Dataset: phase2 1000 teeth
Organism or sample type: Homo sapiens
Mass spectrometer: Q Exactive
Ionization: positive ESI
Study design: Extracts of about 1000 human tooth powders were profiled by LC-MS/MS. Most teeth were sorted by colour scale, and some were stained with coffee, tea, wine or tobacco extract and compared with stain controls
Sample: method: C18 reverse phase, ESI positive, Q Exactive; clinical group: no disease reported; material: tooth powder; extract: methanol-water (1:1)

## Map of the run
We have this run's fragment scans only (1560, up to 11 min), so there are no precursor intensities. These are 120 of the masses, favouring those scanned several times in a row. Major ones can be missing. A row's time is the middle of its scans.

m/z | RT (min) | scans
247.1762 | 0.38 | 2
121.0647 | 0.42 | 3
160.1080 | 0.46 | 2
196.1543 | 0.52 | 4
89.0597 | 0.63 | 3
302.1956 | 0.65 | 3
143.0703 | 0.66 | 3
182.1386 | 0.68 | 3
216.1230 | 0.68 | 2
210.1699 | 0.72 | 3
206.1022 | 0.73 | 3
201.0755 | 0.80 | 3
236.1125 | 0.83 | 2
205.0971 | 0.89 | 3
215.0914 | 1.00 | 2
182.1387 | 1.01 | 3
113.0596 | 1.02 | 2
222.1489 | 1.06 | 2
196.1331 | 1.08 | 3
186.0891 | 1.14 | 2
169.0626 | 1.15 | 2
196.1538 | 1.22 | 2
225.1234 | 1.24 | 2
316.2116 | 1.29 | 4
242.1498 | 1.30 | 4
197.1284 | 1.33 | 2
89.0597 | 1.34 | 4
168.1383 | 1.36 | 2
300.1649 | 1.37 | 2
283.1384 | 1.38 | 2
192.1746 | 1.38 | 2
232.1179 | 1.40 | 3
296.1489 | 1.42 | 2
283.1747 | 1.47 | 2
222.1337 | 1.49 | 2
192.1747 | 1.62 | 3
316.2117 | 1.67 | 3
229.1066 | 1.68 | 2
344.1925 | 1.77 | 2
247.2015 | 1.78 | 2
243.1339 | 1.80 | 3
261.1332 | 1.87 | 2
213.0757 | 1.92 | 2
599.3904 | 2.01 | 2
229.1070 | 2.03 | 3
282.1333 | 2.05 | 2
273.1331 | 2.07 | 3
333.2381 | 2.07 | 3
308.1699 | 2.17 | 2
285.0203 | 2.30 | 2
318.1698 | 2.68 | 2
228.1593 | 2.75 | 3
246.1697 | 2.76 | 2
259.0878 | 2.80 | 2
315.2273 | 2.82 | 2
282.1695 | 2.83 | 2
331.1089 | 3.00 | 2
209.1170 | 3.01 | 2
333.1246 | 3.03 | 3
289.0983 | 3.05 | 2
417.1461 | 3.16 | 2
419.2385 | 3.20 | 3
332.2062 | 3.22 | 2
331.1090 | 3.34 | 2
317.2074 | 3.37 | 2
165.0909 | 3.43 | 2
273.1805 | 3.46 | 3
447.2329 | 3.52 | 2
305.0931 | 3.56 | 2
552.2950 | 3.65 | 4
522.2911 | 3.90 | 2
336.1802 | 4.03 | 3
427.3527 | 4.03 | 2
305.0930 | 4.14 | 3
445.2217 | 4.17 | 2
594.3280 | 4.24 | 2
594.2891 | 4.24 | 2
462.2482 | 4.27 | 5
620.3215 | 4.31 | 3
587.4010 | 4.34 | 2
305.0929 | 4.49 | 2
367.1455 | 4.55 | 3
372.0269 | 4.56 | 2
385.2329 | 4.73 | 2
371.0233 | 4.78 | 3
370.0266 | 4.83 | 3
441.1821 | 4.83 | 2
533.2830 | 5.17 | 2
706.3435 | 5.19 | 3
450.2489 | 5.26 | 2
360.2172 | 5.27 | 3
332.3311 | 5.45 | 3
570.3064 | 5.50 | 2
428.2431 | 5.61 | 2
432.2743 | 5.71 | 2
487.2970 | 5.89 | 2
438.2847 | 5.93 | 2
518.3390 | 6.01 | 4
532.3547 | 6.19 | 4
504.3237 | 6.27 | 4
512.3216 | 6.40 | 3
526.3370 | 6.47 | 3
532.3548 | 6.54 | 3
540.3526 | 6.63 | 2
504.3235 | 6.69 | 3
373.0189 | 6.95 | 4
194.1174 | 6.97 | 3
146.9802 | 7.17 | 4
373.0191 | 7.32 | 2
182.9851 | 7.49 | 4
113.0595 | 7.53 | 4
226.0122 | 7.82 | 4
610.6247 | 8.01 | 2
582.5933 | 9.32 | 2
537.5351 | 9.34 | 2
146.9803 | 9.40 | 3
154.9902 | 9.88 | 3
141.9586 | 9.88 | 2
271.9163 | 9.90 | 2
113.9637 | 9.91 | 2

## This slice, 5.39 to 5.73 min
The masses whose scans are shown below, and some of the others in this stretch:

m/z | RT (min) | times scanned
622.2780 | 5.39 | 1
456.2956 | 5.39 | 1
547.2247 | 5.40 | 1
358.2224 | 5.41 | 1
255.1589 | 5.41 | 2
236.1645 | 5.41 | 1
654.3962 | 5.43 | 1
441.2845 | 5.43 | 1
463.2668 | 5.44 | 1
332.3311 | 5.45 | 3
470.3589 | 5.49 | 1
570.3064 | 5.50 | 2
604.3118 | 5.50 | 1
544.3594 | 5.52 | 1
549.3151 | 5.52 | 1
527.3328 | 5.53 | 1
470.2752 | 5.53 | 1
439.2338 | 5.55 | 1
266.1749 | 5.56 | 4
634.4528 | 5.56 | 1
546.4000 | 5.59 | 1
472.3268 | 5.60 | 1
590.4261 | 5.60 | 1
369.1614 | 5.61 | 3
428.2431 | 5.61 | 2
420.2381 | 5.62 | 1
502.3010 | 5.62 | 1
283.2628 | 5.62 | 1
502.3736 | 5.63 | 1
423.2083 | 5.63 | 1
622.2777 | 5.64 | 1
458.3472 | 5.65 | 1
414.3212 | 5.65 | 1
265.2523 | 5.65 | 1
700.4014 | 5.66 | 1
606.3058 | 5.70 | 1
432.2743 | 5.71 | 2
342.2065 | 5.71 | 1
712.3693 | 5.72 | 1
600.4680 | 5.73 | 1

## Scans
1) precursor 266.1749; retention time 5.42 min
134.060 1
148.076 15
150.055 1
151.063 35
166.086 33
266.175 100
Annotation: C15H24NO3+; most likely C15H23NO3 as [M+H]+. No structure assigned. Estimated probability 1.00. Class: Benzene and substituted derivatives.
Chance of each structure for C15H23NO3 [M+H]+:
2-butoxyethyl 4-(dimethylamino)benzoate, CCCCOCCOC(=O)c1ccc(N(C)C)cc1 (46%)
6-hydroxyhexyl 4-(dimethylamino)benzoate, CN(C)c1ccc(C(=O)OCCCCCCO)cc1 (23%)
not listed (31%)
Peak formulas, by exact mass:
148.076 C9H10NO+ (C6H14O2 lost)
151.063 C8H9NO2+•
166.086 C9H12NO2+ (C6H12O lost)
266.175 precursor

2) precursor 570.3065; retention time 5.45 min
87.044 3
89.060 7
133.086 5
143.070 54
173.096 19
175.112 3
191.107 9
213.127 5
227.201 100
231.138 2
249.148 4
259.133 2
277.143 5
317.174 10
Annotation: C32H44NO8+; most likely C32H40O8 as [M+NH4]+. No structure assigned. Estimated probability 0.92. Class: Benzene and substituted derivatives.
Peak formulas, by exact mass:
143.070 C7H11O3+
173.096 C12H13O+
191.107 C12H15O2+
213.127 C15H17O+
227.201 C14H27O2+
277.143 C16H21O4+
317.174 C19H25O4+

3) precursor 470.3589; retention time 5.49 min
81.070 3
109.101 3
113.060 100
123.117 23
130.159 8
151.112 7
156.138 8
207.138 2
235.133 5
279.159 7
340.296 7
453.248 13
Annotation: Ranked ion formulas (unconfirmed): C25H48N3O5+, score 0.68. Top candidate: [M+H]+ of C25H47N3O5. Under C25H48N3O5+: fragment formulas: 340.296 C19H38N3O2+, 235.133 C14H19O3+, 156.138 C9H18NO+, 151.112 C10H15O+, 130.159 C8H20N+, 123.117 C9H15+, 113.060 C6H9O2+.

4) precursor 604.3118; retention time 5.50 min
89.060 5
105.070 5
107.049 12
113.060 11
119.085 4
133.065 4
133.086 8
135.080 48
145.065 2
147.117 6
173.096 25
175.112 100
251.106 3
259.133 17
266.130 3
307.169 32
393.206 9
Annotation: Ranked ion formulas (unconfirmed): C32H46NO10+, score 0.70. Top candidate: [M+NH4]+ of C32H42O10. Under C32H46NO10+: fragments: 393.206 C25H29O4+, 307.169 C21H23O2+, 259.133 C16H19O3+, 175.112 C12H15O+, 173.096 C12H13O+, 147.117 C11H15+, 135.080 C9H11O+, 133.086 C6H13O3+, 133.065 C9H9O+, 119.085 C9H11+, 113.060 C6H9O2+, 107.049 C7H7O+, 105.070 C8H9+, 89.060 C4H9O2+.

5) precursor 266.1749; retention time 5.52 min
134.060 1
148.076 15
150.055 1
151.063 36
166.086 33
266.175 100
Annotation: C15H24NO3+; most likely C15H23NO3 as [M+H]+. No structure assigned. Estimated probability 1.00. Class: Benzene and substituted derivatives.
Chance of each structure for C15H23NO3 [M+H]+:
2-butoxyethyl 4-(dimethylamino)benzoate, CCCCOCCOC(=O)c1ccc(N(C)C)cc1 (46%)
6-hydroxyhexyl 4-(dimethylamino)benzoate, CN(C)c1ccc(C(=O)OCCCCCCO)cc1 (23%)
not listed (31%)
Peak formulas, by exact mass:
148.076 C9H10NO+ (C6H14O2 lost)
151.063 C8H9NO2+•
166.086 C9H12NO2+ (C6H12O lost)
266.175 precursor

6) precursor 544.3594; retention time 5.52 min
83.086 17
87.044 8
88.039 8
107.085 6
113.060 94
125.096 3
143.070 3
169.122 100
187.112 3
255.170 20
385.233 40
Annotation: Ion formula probably C27H50N3O8+. Estimated probability 0.53.
Peak formulas, by exact mass:
83.086 C6H11+
87.044 C4H7O2+
88.039 C3H6NO2+
107.085 C8H11+
113.060 C6H9O2+
169.122 C10H17O2+
255.170 C13H23N2O3+
385.233 C19H33N2O6+ (C8H17NO2 lost)

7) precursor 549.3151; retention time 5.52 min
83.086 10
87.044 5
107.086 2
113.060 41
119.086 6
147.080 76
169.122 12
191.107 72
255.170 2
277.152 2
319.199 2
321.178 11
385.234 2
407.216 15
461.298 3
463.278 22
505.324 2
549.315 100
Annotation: C27H46N2NaO8+; most likely C27H46N2O8 as [M+Na]+. No structure assigned. Estimated probability 0.82.
Peak formulas, by exact mass:
83.086 C6H11+
87.044 C4H7O2+
113.060 C6H9O2+
119.086 C9H11+
147.080 C10H11O+
169.122 C10H17O2+
191.107 C12H15O2+
321.178 C15H26N2NaO4+
407.216 C19H32N2NaO6+ (C8H14O2 lost)
463.278 C23H40N2NaO6+ (C4H6O2 lost)
549.315 precursor

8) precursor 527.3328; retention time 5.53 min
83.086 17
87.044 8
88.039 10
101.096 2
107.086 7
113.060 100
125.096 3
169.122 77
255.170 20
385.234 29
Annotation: Appears at about the same time as scan 7, and together they fit one molecule, C27H46N2O8, as [M+Na]+ there and [M+H]+ here. So this ion is probably C27H47N2O8+.
Peak formulas, by exact mass:
83.086 C6H11+
87.044 C4H7O2+
88.039 C3H6NO2+
107.086 C8H11+
113.060 C6H9O2+
169.122 C10H17O2+
255.170 C13H23N2O3+
385.234 C19H33N2O6+ (C8H14O2 lost)

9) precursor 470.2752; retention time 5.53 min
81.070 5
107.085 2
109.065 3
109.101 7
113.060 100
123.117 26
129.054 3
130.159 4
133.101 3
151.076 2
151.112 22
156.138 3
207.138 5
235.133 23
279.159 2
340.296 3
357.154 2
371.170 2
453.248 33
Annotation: C24H40NO8+; most likely C24H36O8 as [M+NH4]+. No structure assigned. Estimated probability 0.89.
Peak formulas, by exact mass:
81.070 C6H9+
109.101 C8H13+
113.060 C6H9O2+
123.117 C9H15+
151.112 C10H15O+
207.138 C13H19O2+
235.133 C14H19O3+
453.248 C24H37O8+ (NH3 lost)

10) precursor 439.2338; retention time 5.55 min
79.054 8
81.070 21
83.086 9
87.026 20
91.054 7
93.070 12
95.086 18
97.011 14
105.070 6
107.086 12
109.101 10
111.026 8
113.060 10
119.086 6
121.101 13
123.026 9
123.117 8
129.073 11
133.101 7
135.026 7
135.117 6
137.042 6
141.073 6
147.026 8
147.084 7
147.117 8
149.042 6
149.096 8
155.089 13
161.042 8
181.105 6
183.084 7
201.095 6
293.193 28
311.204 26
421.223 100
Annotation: Precursor loses H2O to 421.223. Low-mass fragments fit 149.096 C10H13O+, 147.117 C11H15+, 135.117 C10H15+, 133.101 C10H13+, 123.117 C9H15+, 121.101 C9H13+, 119.086 C9H11+, 113.060 C6H9O2+, 109.101 C8H13+, 107.086 C8H11+, 105.070 C8H9+, 95.086 C7H11+, 93.070 C7H9+, 91.054 C7H7+, 83.086 C6H11+, 81.070 C6H9+, 79.054 C6H7+.

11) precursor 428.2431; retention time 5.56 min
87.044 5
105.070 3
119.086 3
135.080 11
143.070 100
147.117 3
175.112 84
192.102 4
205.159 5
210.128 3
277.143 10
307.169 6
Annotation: The ion is C25H34NO5+. Estimated probability 0.99. Class: Benzene and substituted derivatives.
Peak formulas, by exact mass:
87.044 C4H7O2+
135.080 C9H11O+
143.070 C7H11O3+
175.112 C12H15O+
205.159 C14H21O+
277.143 C16H21O4+ (C9H13NO lost)
307.169 C21H23O2+ (C4H11NO3 lost)

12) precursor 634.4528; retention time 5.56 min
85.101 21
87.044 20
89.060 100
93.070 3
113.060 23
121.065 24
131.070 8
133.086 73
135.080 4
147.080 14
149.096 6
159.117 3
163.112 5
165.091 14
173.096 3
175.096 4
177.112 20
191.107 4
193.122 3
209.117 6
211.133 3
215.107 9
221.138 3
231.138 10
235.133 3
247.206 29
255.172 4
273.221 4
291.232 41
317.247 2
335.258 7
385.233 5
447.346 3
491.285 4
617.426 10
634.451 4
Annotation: Nonoxynol-9, C33H60O10, [M+NH4]+, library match (level 2). SMILES CCCCCCCCCc1ccc(OCCOCCOCCOCCOCCOCCOCCOCCOCCO)cc1.
Peak formulas, by exact mass:
85.101 C6H13+
87.044 C4H7O2+
89.060 C4H9O2+
93.070 C7H9+
121.065 C8H9O+
131.070 C6H11O3+
133.086 C6H13O3+
135.080 C9H11O+
147.080 C10H11O+
149.096 C10H13O+
163.112 C11H15O+
165.091 C10H13O2+
175.096 C8H15O4+
177.112 C8H17O4+
191.107 C12H15O2+
193.122 C12H17O2+
209.117 C12H17O3+
211.133 C12H19O3+
221.138 C10H21O5+
247.206 C17H27O+
273.221 C19H29O+
291.232 C19H31O2+
335.258 C21H35O3+
491.285 C24H43O10+ (C9H21N lost)
617.426 C33H61O10+ (NH3 lost)
634.451 precursor

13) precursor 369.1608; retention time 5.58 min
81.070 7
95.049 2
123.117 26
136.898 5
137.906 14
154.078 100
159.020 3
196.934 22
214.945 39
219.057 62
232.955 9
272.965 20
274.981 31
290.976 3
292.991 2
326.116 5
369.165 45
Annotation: Low-mass fragments fit 123.117 C9H15+, 81.070 C6H9+.

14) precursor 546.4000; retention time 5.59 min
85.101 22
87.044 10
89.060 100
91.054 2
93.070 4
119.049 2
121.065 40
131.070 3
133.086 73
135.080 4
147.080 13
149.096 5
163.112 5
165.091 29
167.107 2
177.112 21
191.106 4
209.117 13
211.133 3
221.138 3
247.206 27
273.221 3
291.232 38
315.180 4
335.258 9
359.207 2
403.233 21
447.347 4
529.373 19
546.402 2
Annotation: [M+NH4]+ of C29H52O8; a weak lead is CCCCCCCCCc1ccc(OCCOCCOCCOCCOCCOCCOCCO)cc1 or something close to it. Estimated probability 0.52. Class: Benzene and substituted derivatives.
Chance of each structure for C29H52O8 [M+NH4]+:
CCCCCCCCCc1ccc(OCCOCCOCCOCCOCCOCCOCCO)cc1 (22%)
CCCCCCC(C)(C)c1ccc(OCCOCCOCCOCCOCCOCCOCCO)cc1 (18%)
not listed (60%)
Peak formulas, by exact mass:
85.101 C6H13+
87.044 C4H7O2+
93.070 C7H9+
121.065 C8H9O+
147.080 C10H11O+
149.096 C10H13O+
163.112 C11H15O+
165.091 C10H13O2+
209.117 C12H17O3+
247.206 C17H27O+
291.232 C19H31O2+
315.180 C16H27O6+
403.233 C20H35O8+ (C9H21N lost)
529.373 C29H53O8+ (NH3 lost)
546.402 precursor

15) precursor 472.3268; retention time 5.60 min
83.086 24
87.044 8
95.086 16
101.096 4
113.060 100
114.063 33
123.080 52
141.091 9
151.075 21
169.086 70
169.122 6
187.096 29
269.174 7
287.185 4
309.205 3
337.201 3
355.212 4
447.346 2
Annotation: Ranked ion formulas (unconfirmed): C25H46NO7+, score 0.87. Top candidate: [M+NH4]+ of C25H42O7. Under C25H46NO7+: fragments: 355.212 C19H31O6+, 269.174 C15H25O4+, 187.096 C9H15O4+, 169.122 C10H17O2+, 169.086 C9H13O3+, 151.075 C9H11O2+, 141.091 C8H13O2+, 123.080 C8H11O+, 113.060 C6H9O2+, 95.086 C7H11+, 87.044 C4H7O2+, 83.086 C6H11+.

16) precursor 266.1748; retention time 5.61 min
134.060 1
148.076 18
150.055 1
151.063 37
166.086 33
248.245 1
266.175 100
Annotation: The ion is C15H24NO3+. Estimated probability 1.00.
Peak formulas, by exact mass:
148.076 C9H10NO+ (C6H14O2 lost)
151.063 C8H9NO2+•
166.086 C9H12NO2+ (C6H12O lost)
266.175 precursor

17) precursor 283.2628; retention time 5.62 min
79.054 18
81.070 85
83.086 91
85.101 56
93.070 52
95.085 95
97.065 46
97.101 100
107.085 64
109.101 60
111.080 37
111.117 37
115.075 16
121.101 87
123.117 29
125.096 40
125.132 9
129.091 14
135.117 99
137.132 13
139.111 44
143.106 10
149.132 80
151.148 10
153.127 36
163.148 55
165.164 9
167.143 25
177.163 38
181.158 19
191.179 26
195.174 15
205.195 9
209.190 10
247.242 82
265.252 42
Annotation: The ion is C18H35O2+. Estimated probability 1.00.
Peak formulas, by exact mass:
79.054 C6H7+
81.070 C6H9+
83.086 C6H11+
85.101 C6H13+ (C12H22O2 lost)
93.070 C7H9+
95.085 C7H11+ (C11H24O2 lost)
97.065 C6H9O+ (C12H26O lost)
97.101 C7H13+ (C11H22O2 lost)
107.085 C8H11+
109.101 C8H13+ (C10H22O2 lost)
111.080 C7H11O+ (C11H24O lost)
111.117 C8H15+ (C10H20O2 lost)
115.075 C6H11O2+ (C12H24 lost)
121.101 C9H13+
123.117 C9H15+ (C9H20O2 lost)
125.096 C8H13O+ (C10H22O lost)
125.132 C9H17+ (C9H18O2 lost)
129.091 C7H13O2+ (C11H22 lost)
135.117 C10H15+
137.132 C10H17+ (C8H18O2 lost)
139.111 C9H15O+ (C9H20O lost)
143.106 C8H15O2+ (C10H20 lost)
149.132 C11H17+
151.148 C11H19+ (C7H16O2 lost)
153.127 C10H17O+ (C8H18O lost)
165.164 C12H21+ (C6H14O2 lost)
167.143 C11H19O+ (C7H16O lost)
181.158 C12H21O+ (C6H14O lost)
195.174 C13H23O+ (C5H12O lost)
205.195 C15H25+
209.190 C14H25O+ (C4H10O lost)
247.242 C18H31+ (2 H2O lost)
265.252 C18H33O+ (H2O lost)

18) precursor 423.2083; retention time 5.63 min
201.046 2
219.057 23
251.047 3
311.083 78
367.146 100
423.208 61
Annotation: [M+H]+ of C26H31O3P; a weak lead is 2,6-ditert-butyl-4-diphenylphosphoryloxyphenol, CC(C)(C)c1cc(OP(=O)(c2ccccc2)c2ccccc2)cc(C(C)(C)C)c1O or something close to it. Estimated probability 0.51.
Chance of each structure for C26H31O3P [M+H]+:
2,6-ditert-butyl-4-diphenylphosphoryloxyphenol, CC(C)(C)c1cc(OP(=O)(c2ccccc2)c2ccccc2)cc(C(C)(C)C)c1O (37%)
not listed (63%)
Peak formulas, by exact mass:
311.083 C18H16O3P+ (C8H16 lost)
367.146 C22H24O3P+ (C4H8 lost)
423.208 precursor

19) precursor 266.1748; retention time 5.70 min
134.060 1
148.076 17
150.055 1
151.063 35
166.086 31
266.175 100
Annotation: C15H24NO3+; most likely C15H23NO3 as [M+H]+. No structure assigned. Estimated probability 1.00.
Chance of each structure for C15H23NO3 [M+H]+:
2-butoxyethyl 4-(dimethylamino)benzoate, CCCCOCCOC(=O)c1ccc(N(C)C)cc1 (46%)
6-hydroxyhexyl 4-(dimethylamino)benzoate, CN(C)c1ccc(C(=O)OCCCCCCO)cc1 (23%)
not listed (31%)
Peak formulas, by exact mass:
148.076 C9H10NO+ (C6H14O2 lost)
151.063 C8H9NO2+•
166.086 C9H12NO2+ (C6H12O lost)
266.175 precursor

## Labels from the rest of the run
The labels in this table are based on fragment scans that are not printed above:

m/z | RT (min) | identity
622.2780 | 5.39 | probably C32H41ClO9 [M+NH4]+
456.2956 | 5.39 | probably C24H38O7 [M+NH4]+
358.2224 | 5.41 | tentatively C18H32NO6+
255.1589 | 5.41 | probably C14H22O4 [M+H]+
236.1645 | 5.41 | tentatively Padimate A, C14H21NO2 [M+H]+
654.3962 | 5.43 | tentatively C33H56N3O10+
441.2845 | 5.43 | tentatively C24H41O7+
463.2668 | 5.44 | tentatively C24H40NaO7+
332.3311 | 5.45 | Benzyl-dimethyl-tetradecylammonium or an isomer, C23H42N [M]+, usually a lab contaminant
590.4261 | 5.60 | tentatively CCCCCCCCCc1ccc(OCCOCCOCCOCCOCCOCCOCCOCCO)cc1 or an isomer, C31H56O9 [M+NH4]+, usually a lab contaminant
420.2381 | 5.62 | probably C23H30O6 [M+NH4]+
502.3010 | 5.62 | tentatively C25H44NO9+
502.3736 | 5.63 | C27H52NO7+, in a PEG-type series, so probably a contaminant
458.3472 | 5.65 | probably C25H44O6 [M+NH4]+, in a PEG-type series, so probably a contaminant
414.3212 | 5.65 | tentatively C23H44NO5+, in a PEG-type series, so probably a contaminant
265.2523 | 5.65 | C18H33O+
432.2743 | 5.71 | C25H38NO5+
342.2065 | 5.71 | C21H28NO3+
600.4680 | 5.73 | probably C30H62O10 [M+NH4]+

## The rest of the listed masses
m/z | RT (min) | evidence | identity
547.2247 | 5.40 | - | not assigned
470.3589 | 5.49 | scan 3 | not assigned
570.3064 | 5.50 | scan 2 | probably C32H40O8 [M+NH4]+
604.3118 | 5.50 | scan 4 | not assigned
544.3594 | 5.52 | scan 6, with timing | probably [M+NH4]+ of the molecule that gives 549.3151 (C27H46N2O8)
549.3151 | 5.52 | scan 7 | probably C27H46N2O8 [M+Na]+
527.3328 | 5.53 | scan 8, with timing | probably [M+H]+ of the molecule that gives 549.3151 (C27H46N2O8)
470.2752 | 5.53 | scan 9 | probably C24H36O8 [M+NH4]+
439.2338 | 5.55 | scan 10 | not assigned
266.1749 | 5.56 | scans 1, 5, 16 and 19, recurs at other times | probably C15H23NO3 [M+H]+ (perhaps background, or a peak's tail)
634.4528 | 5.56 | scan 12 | putatively Nonoxynol-9, C33H60O10 [M+NH4]+, usually a lab contaminant
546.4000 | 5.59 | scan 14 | tentatively CCCCCCCCCc1ccc(OCCOCCOCCOCCOCCOCCOCCO)cc1 or an isomer, C29H52O8 [M+NH4]+, usually a lab contaminant
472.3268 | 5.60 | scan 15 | not assigned
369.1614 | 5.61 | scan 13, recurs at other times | not assigned (perhaps background, or a peak's tail)
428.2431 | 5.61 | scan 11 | C25H34NO5+
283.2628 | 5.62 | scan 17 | C18H35O2+
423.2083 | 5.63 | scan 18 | tentatively 2,6-ditert-butyl-4-diphenylphosphoryloxyphenol or an isomer, C26H31O3P [M+H]+
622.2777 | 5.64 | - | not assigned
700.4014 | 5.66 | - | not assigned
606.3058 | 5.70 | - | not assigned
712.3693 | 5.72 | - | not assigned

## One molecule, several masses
- At 5.52 min, 3 masses probably come from one molecule, C27H46N2O8: 549.3151 [M+Na]+, 527.3328 [M+H]+ and 544.3594 [M+NH4]+.